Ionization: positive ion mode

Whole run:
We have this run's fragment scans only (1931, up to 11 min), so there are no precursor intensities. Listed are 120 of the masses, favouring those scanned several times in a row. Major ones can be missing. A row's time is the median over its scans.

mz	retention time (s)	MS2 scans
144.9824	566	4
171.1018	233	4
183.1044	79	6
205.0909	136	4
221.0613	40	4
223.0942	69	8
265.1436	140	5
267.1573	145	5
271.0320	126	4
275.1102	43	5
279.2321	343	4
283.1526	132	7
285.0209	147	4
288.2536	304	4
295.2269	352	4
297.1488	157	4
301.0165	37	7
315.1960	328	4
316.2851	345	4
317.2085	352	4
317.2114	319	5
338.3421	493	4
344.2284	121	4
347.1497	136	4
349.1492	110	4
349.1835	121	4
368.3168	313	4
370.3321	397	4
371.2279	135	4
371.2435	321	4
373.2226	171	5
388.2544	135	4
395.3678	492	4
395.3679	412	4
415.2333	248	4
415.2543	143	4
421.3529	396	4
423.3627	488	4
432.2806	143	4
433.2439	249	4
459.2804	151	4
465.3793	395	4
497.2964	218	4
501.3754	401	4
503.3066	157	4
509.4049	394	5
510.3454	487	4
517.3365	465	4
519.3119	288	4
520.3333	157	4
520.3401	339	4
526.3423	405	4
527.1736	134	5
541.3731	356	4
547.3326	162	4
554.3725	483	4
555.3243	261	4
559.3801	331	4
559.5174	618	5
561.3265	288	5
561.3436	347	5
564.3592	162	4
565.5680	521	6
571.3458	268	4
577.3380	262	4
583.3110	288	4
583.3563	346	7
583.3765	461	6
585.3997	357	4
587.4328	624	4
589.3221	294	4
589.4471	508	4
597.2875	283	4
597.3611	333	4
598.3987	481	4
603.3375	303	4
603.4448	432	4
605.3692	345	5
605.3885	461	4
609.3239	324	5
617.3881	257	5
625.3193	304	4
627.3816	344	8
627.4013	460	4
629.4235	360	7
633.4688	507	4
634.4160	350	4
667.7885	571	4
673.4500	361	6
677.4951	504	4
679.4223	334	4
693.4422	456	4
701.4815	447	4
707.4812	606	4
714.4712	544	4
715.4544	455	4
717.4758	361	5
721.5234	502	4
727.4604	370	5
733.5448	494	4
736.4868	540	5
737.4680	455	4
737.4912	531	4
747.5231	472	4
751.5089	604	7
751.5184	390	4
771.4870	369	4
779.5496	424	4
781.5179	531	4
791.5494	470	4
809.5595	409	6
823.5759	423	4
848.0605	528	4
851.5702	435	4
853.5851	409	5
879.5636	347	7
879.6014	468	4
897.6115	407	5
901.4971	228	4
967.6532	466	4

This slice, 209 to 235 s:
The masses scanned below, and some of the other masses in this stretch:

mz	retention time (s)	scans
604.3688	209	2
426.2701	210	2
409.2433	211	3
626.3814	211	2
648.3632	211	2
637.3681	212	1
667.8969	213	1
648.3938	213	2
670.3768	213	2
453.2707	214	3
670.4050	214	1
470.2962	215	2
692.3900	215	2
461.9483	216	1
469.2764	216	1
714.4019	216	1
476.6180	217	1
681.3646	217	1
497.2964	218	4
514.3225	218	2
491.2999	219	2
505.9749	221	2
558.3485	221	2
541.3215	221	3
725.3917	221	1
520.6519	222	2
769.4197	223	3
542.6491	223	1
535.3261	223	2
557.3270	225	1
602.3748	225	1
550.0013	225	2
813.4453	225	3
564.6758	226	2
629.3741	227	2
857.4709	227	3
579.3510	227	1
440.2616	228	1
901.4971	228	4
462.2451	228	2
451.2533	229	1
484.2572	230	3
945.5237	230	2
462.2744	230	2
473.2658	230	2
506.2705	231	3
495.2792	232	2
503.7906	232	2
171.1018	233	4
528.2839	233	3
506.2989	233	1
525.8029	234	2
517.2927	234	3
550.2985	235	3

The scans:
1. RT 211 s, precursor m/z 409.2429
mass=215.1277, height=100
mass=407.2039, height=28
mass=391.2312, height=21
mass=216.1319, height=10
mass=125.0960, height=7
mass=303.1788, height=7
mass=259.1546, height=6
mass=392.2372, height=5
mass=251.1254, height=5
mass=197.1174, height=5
Assigned product ions: 391.2312 C19H35O8+, 303.1788 C15H27O6+, 259.1546 C13H23O5+, 215.1277 C11H19O4+, 197.1174 C11H17O3+, 125.0960 C8H13O+. Likely formula C19H36O9 ([M+H]+, ion C19H37O9+). (p = 0.92).
Candidates for C19H36O9 [M+H]+, with the chance of each:
O=C(O)CCCCCCCC(=O)OCCOCCOCCOCCOCCO (in silico) 0.20
none of these 0.80

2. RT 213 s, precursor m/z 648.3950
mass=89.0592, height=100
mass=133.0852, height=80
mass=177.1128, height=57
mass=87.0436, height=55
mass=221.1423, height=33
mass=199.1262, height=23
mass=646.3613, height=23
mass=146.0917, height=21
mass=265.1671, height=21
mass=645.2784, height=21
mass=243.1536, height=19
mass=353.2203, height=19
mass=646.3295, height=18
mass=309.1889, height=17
Assigned ions: 133.0852 C6H13O3+, 89.0592 C4H9O2+. Ion formula probably C32H58NO12+. (p = 0.83)

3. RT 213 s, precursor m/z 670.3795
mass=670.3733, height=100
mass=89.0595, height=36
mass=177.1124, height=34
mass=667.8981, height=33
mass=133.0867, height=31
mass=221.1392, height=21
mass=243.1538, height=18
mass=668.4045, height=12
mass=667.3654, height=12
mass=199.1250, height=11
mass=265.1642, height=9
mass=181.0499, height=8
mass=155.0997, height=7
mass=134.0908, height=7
Ion formula probably C32H57NNaO12+. Another ion of the same compound would help confirm this. (p = 0.65)

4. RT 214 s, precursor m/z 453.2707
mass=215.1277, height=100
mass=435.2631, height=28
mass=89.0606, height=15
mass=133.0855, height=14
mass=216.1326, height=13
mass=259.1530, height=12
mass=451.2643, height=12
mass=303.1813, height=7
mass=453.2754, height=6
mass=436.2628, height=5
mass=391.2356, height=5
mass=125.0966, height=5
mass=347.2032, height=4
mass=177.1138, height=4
Likely formula C21H40O10 ([M+H]+, ion C21H41O10+). A better scan would help confirm this. (p = 0.77).
Candidates for C21H40O10 [M+H]+, with the chance of each:
O=C(O)CCCCCCCC(=O)OCCOCCOCCOCCOCCOCCO (in silico) 0.15
none of these 0.85

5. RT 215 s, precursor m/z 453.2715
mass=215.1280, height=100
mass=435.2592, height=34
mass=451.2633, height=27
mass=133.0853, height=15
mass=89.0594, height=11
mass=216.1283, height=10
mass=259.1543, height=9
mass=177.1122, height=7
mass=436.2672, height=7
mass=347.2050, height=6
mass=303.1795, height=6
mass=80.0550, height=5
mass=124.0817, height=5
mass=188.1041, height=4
Fragments: 435.2592 C21H39O9+, 259.1543 C13H23O5+, 215.1280 C11H19O4+, 177.1122 C8H17O4+, 133.0853 C6H13O3+, 89.0594 C4H9O2+. Likely formula C21H40O10 ([M+H]+, ion C21H41O10+). (p = 0.89).
Candidates for C21H40O10 [M+H]+, with the chance of each:
O=C(O)CCCCCCCC(=O)OCCOCCOCCOCCOCCOCCO (in silico) 0.20
none of these 0.80

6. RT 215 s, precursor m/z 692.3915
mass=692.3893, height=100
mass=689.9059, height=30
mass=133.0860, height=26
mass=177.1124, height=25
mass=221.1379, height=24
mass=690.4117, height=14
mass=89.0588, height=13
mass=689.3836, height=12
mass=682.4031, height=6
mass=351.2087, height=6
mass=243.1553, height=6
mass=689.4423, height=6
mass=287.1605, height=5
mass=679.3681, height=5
Small ions: 133.0860 C6H13O3+, 89.0588 C4H9O2+.

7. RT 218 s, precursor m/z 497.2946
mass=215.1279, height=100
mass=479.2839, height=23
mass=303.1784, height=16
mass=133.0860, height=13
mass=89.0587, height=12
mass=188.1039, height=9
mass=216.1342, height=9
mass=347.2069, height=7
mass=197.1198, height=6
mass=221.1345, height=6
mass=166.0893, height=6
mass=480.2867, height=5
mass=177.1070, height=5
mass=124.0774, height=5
Fragments: 479.2839 C23H43O10+, 347.2069 C17H31O7+, 303.1784 C15H27O6+, 215.1279 C11H19O4+, 133.0860 C6H13O3+, 89.0587 C4H9O2+. Likely formula C23H44O11 ([M+H]+, ion C23H45O11+). (p = 0.92).
Candidates for C23H44O11 [M+H]+, with the chance of each:
O=C(O)CCCCCCCC(=O)OCCOCCOCCOCCOCCOCCOCCO (in silico) 0.17
none of these 0.83

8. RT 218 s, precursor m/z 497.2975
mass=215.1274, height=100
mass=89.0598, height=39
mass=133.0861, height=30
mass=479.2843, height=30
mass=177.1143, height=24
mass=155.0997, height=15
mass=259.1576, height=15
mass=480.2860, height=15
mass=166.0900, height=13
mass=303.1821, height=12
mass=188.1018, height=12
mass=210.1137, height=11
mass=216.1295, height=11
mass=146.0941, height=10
Ion formula probably C23H45O11+. A better scan would help confirm this. (p = 0.67).
Candidates for C23H44O11 [M+H]+, with the chance of each:
C#CCOCCOCCOCCOCCOCCOCCOCCOCCOCCOCCO 0.13
none of these 0.87

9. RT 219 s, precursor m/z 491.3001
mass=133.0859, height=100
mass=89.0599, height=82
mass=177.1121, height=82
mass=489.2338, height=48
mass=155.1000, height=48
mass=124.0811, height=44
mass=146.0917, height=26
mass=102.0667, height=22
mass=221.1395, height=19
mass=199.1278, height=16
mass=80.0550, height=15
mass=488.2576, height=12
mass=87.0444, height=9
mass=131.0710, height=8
Ion formula probably C28H43O7+. A better scan would help confirm this. (p = 0.89)

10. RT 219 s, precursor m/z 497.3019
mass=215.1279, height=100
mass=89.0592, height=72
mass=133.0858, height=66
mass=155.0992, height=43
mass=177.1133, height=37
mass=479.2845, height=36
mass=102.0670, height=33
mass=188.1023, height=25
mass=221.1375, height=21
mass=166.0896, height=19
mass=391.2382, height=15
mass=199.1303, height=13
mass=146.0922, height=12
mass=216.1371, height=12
Small ions: 146.0922 C5H12N3O2+, 133.0858 C6H13O3+, 89.0592 C4H9O2+.

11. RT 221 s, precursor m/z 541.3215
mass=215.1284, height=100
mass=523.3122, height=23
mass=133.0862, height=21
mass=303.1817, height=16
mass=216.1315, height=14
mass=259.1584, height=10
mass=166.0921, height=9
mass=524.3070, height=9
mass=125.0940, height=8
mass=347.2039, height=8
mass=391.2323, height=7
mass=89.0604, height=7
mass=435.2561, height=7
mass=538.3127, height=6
Ion formula probably C25H49O12+. A better scan would help confirm this. (p = 0.69).
Candidates for C25H48O12 [M+H]+, with the chance of each:
O=C(O)CCCCCCCC(=O)OCCOCCOCCOCCOCCOCCOCCOCCO (in silico) 0.11
none of these 0.89

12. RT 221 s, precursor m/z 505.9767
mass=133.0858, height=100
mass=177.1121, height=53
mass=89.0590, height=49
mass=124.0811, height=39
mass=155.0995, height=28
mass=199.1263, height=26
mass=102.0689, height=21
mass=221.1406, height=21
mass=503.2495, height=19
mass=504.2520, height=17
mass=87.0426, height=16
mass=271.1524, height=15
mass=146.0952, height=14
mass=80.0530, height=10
Small ions: 133.0858 C6H13O3+, 89.0590 C4H9O2+.

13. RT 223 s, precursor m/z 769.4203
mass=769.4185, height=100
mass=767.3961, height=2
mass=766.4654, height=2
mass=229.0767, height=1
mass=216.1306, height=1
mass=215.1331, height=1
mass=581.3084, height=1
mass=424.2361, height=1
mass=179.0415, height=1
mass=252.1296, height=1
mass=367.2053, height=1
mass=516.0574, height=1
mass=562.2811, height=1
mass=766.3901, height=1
Ion formula probably C34H66NaO17+. Another ion of the same compound would help confirm this.

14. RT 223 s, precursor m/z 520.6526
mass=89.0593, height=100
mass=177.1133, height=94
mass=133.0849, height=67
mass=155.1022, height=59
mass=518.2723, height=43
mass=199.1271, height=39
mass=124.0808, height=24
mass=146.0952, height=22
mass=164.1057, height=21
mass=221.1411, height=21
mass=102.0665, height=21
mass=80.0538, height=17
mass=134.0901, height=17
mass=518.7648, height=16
Small ions: 89.0593 C4H9O2+.

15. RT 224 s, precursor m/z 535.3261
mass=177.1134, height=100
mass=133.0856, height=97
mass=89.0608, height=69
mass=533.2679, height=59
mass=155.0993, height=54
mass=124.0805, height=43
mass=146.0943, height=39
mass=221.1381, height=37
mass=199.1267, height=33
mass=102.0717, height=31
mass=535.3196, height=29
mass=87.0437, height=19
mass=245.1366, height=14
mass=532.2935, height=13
Ion formula probably C30H47O8+.

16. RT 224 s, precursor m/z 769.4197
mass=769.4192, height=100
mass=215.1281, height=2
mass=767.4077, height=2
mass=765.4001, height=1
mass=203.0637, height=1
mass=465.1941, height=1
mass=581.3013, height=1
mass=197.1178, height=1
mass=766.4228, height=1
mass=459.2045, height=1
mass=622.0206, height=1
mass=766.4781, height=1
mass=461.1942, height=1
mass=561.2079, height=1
Ion formula probably C34H66NaO17+. Another ion of the same compound would help confirm this.

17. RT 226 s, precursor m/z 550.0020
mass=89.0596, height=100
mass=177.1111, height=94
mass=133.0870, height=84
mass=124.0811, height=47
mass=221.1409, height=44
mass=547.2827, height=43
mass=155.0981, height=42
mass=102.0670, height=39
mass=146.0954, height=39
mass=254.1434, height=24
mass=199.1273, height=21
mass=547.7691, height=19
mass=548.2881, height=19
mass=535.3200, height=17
Small ions: 89.0596 C4H9O2+.

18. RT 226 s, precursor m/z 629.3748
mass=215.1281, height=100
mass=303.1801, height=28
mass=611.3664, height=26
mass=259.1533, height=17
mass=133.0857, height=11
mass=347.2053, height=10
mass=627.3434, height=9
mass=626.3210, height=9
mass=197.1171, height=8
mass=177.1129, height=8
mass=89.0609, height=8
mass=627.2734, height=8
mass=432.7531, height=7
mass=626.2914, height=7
Likely formula C29H56O14 ([M+H]+, ion C29H57O14+). A better scan would help confirm this. (p = 0.92).
Candidates for C29H56O14 [M+H]+, with the chance of each:
O=C(O)CCCCCCCC(=O)OCCOCCOCCOCCOCCOCCOCCOCCOCCOCCO (in silico) 0.18
none of these 0.82

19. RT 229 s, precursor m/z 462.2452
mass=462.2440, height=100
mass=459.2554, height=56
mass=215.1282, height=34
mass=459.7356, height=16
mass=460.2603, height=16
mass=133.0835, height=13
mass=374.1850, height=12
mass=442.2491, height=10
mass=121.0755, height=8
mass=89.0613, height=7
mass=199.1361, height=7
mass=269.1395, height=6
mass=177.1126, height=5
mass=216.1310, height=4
Small ions: 121.0755 C7H9N2+.

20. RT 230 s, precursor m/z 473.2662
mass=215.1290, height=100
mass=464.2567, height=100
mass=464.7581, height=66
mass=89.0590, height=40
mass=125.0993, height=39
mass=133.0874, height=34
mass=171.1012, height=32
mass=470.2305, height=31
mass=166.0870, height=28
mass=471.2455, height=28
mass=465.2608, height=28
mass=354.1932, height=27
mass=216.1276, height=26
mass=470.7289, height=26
Small ions: 171.1012 C9H15O3+, 89.0590 C4H9O2+.

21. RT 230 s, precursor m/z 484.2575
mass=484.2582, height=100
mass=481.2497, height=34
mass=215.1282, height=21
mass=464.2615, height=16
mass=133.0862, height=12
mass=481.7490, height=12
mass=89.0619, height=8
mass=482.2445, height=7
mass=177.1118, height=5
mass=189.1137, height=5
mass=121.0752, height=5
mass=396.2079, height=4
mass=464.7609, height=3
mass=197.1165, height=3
Small ions: 133.0862 C6H13O3+, 121.0752 C7H9N2+.

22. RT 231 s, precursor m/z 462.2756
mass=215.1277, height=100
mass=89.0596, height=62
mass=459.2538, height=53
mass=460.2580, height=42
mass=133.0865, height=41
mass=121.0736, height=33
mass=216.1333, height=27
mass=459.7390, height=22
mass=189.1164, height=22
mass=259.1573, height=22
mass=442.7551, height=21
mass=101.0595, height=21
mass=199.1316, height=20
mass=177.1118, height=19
Small ions: 101.0595 C5H9O2+, 89.0596 C4H9O2+.

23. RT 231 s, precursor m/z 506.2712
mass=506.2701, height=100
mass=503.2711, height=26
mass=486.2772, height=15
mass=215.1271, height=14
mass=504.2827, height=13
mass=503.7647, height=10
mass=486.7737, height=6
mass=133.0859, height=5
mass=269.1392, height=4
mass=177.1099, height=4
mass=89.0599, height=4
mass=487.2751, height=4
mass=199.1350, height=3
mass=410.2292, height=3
Ion formula probably C25H41NNaO8+. Another ion of the same compound would help confirm this.

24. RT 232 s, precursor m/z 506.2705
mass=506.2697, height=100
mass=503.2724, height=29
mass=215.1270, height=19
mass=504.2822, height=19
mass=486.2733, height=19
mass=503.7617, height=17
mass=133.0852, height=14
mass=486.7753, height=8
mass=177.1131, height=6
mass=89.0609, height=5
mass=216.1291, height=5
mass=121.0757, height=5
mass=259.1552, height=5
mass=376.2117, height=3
Ion formula probably C25H41NNaO8+. Another ion of the same compound would help confirm this.

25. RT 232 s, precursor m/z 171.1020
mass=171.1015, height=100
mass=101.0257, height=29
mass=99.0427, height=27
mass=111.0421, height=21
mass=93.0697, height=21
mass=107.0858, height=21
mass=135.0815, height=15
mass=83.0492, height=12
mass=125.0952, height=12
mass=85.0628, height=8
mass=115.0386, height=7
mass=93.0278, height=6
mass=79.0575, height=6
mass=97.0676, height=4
Composition C9H15O3+; not identified further. A better scan would help confirm this.

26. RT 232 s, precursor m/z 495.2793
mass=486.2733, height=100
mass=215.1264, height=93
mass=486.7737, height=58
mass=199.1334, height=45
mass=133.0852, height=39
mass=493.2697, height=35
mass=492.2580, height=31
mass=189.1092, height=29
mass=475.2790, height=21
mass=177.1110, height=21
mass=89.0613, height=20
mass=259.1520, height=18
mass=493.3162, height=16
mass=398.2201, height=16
Ion formula probably C23H43O11+. A better scan would help confirm this. Some main peaks are unassigned, so the spectrum may be mixed.

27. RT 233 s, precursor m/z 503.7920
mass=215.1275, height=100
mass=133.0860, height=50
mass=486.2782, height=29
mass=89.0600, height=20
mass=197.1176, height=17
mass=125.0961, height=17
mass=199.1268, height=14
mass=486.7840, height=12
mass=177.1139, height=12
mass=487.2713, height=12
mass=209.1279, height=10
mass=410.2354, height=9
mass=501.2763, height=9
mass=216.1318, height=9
Small ions: 133.0860 C6H13O3+, 125.0961 C8H13O+, 89.0600 C4H9O2+.

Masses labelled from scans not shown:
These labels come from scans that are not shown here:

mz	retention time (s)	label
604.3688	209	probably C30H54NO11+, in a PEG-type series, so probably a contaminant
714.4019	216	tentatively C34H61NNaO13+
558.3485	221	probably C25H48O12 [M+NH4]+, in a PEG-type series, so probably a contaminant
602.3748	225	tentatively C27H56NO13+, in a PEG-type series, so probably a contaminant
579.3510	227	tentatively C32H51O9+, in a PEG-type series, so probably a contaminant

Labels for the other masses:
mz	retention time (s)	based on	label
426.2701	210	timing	probably [M+NH4]+ of the molecule that gives 409.2433 (C19H36O9), in a PEG-type series, so probably a contaminant
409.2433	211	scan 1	probably C19H36O9 [M+H]+, in a PEG-type series, so probably a contaminant
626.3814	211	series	likely an ethoxylated polymer, one of a series 44.026 Da apart in neutral mass
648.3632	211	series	likely an ethoxylated polymer, one of a series 44.026 Da apart in neutral mass
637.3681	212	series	likely an ethoxylated polymer, one of a series 44.026 Da apart in neutral mass
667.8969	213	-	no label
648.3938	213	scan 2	tentatively C32H58NO12+, in a PEG-type series, so probably a contaminant
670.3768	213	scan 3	tentatively C32H57NNaO12+
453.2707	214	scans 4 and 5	probably C21H40O10 [M+H]+, in a PEG-type series, so probably a contaminant
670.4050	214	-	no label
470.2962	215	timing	probably [M+NH4]+ of the molecule that gives 453.2707 (C21H40O10), in a PEG-type series, so probably a contaminant
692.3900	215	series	likely an ethoxylated polymer, one of a series 44.026 Da apart in neutral mass
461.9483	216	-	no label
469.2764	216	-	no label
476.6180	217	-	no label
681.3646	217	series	likely an ethoxylated polymer, one of a series 44.026 Da apart in neutral mass
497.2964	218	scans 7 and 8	probably C23H44O11 [M+H]+, in a PEG-type series, so probably a contaminant
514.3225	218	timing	probably [M+NH4]+ of the molecule that gives 497.2964 (C23H44O11), in a PEG-type series, so probably a contaminant
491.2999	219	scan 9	tentatively C28H43O7+, in a PEG-type series, so probably a contaminant
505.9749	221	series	likely an ethoxylated polymer, one of a series 44.026 Da apart in neutral mass
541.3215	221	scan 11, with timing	probably [M+H]+ of the molecule that gives 558.3485 (C25H48O12), in a PEG-type series, so probably a contaminant
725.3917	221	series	likely an ethoxylated polymer, one of a series 44.026 Da apart in neutral mass
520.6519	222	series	likely an ethoxylated polymer, one of a series 44.026 Da apart in neutral mass
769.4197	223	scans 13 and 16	tentatively C34H66NaO17+, in a PEG-type series, so probably a contaminant
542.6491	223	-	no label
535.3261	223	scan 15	tentatively C30H47O8+, in a PEG-type series, so probably a contaminant
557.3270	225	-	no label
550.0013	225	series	likely an ethoxylated polymer, one of a series 44.026 Da apart in neutral mass
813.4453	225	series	likely an ethoxylated polymer, one of a series 44.026 Da apart in neutral mass
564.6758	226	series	likely an ethoxylated polymer, one of a series 44.026 Da apart in neutral mass
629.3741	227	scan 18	probably C29H56O14 [M+H]+, in a PEG-type series, so probably a contaminant
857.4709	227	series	likely an ethoxylated polymer, one of a series 44.026 Da apart in neutral mass
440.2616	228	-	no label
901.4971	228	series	likely an ethoxylated polymer, one of a series 44.026 Da apart in neutral mass
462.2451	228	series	likely an ethoxylated polymer, one of a series 44.026 Da apart in neutral mass
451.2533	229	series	likely an ethoxylated polymer, one of a series 44.026 Da apart in neutral mass
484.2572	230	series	likely an ethoxylated polymer, one of a series 44.026 Da apart in neutral mass
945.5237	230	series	likely an ethoxylated polymer, one of a series 44.026 Da apart in neutral mass
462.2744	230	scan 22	no label
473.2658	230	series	likely an ethoxylated polymer, one of a series 44.026 Da apart in neutral mass
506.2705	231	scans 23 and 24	tentatively C25H41NNaO8+, in a PEG-type series, so probably a contaminant
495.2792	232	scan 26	tentatively C23H43O11+ (the spectrum may be mixed), in a PEG-type series, so probably a contaminant
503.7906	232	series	likely an ethoxylated polymer, one of a series 44.026 Da apart in neutral mass
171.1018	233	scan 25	probably C9H15O3+
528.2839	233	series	likely an ethoxylated polymer, one of a series 44.026 Da apart in neutral mass
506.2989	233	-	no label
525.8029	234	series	likely an ethoxylated polymer, one of a series 44.026 Da apart in neutral mass
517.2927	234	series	likely an ethoxylated polymer, one of a series 44.026 Da apart in neutral mass
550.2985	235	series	likely an ethoxylated polymer, one of a series 44.026 Da apart in neutral mass

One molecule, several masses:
- At 211 s, 2 masses probably come from one molecule, C19H36O9, in a PEG-type series, so probably a contaminant: 409.2433 [M+H]+ and 426.2701 [M+NH4]+.
- At 214 s, 2 masses probably come from one molecule, C21H40O10, in a PEG-type series, so probably a contaminant: 453.2707 [M+H]+ and 470.2962 [M+NH4]+.
- At 218 s, 2 masses probably come from one molecule, C23H44O11, in a PEG-type series, so probably a contaminant: 497.2964 [M+H]+ and 514.3225 [M+NH4]+.
- At 221 s, 2 masses probably come from one molecule, C25H48O12, in a PEG-type series, so probably a contaminant: 558.3485 [M+NH4]+ and 541.3215 [M+H]+.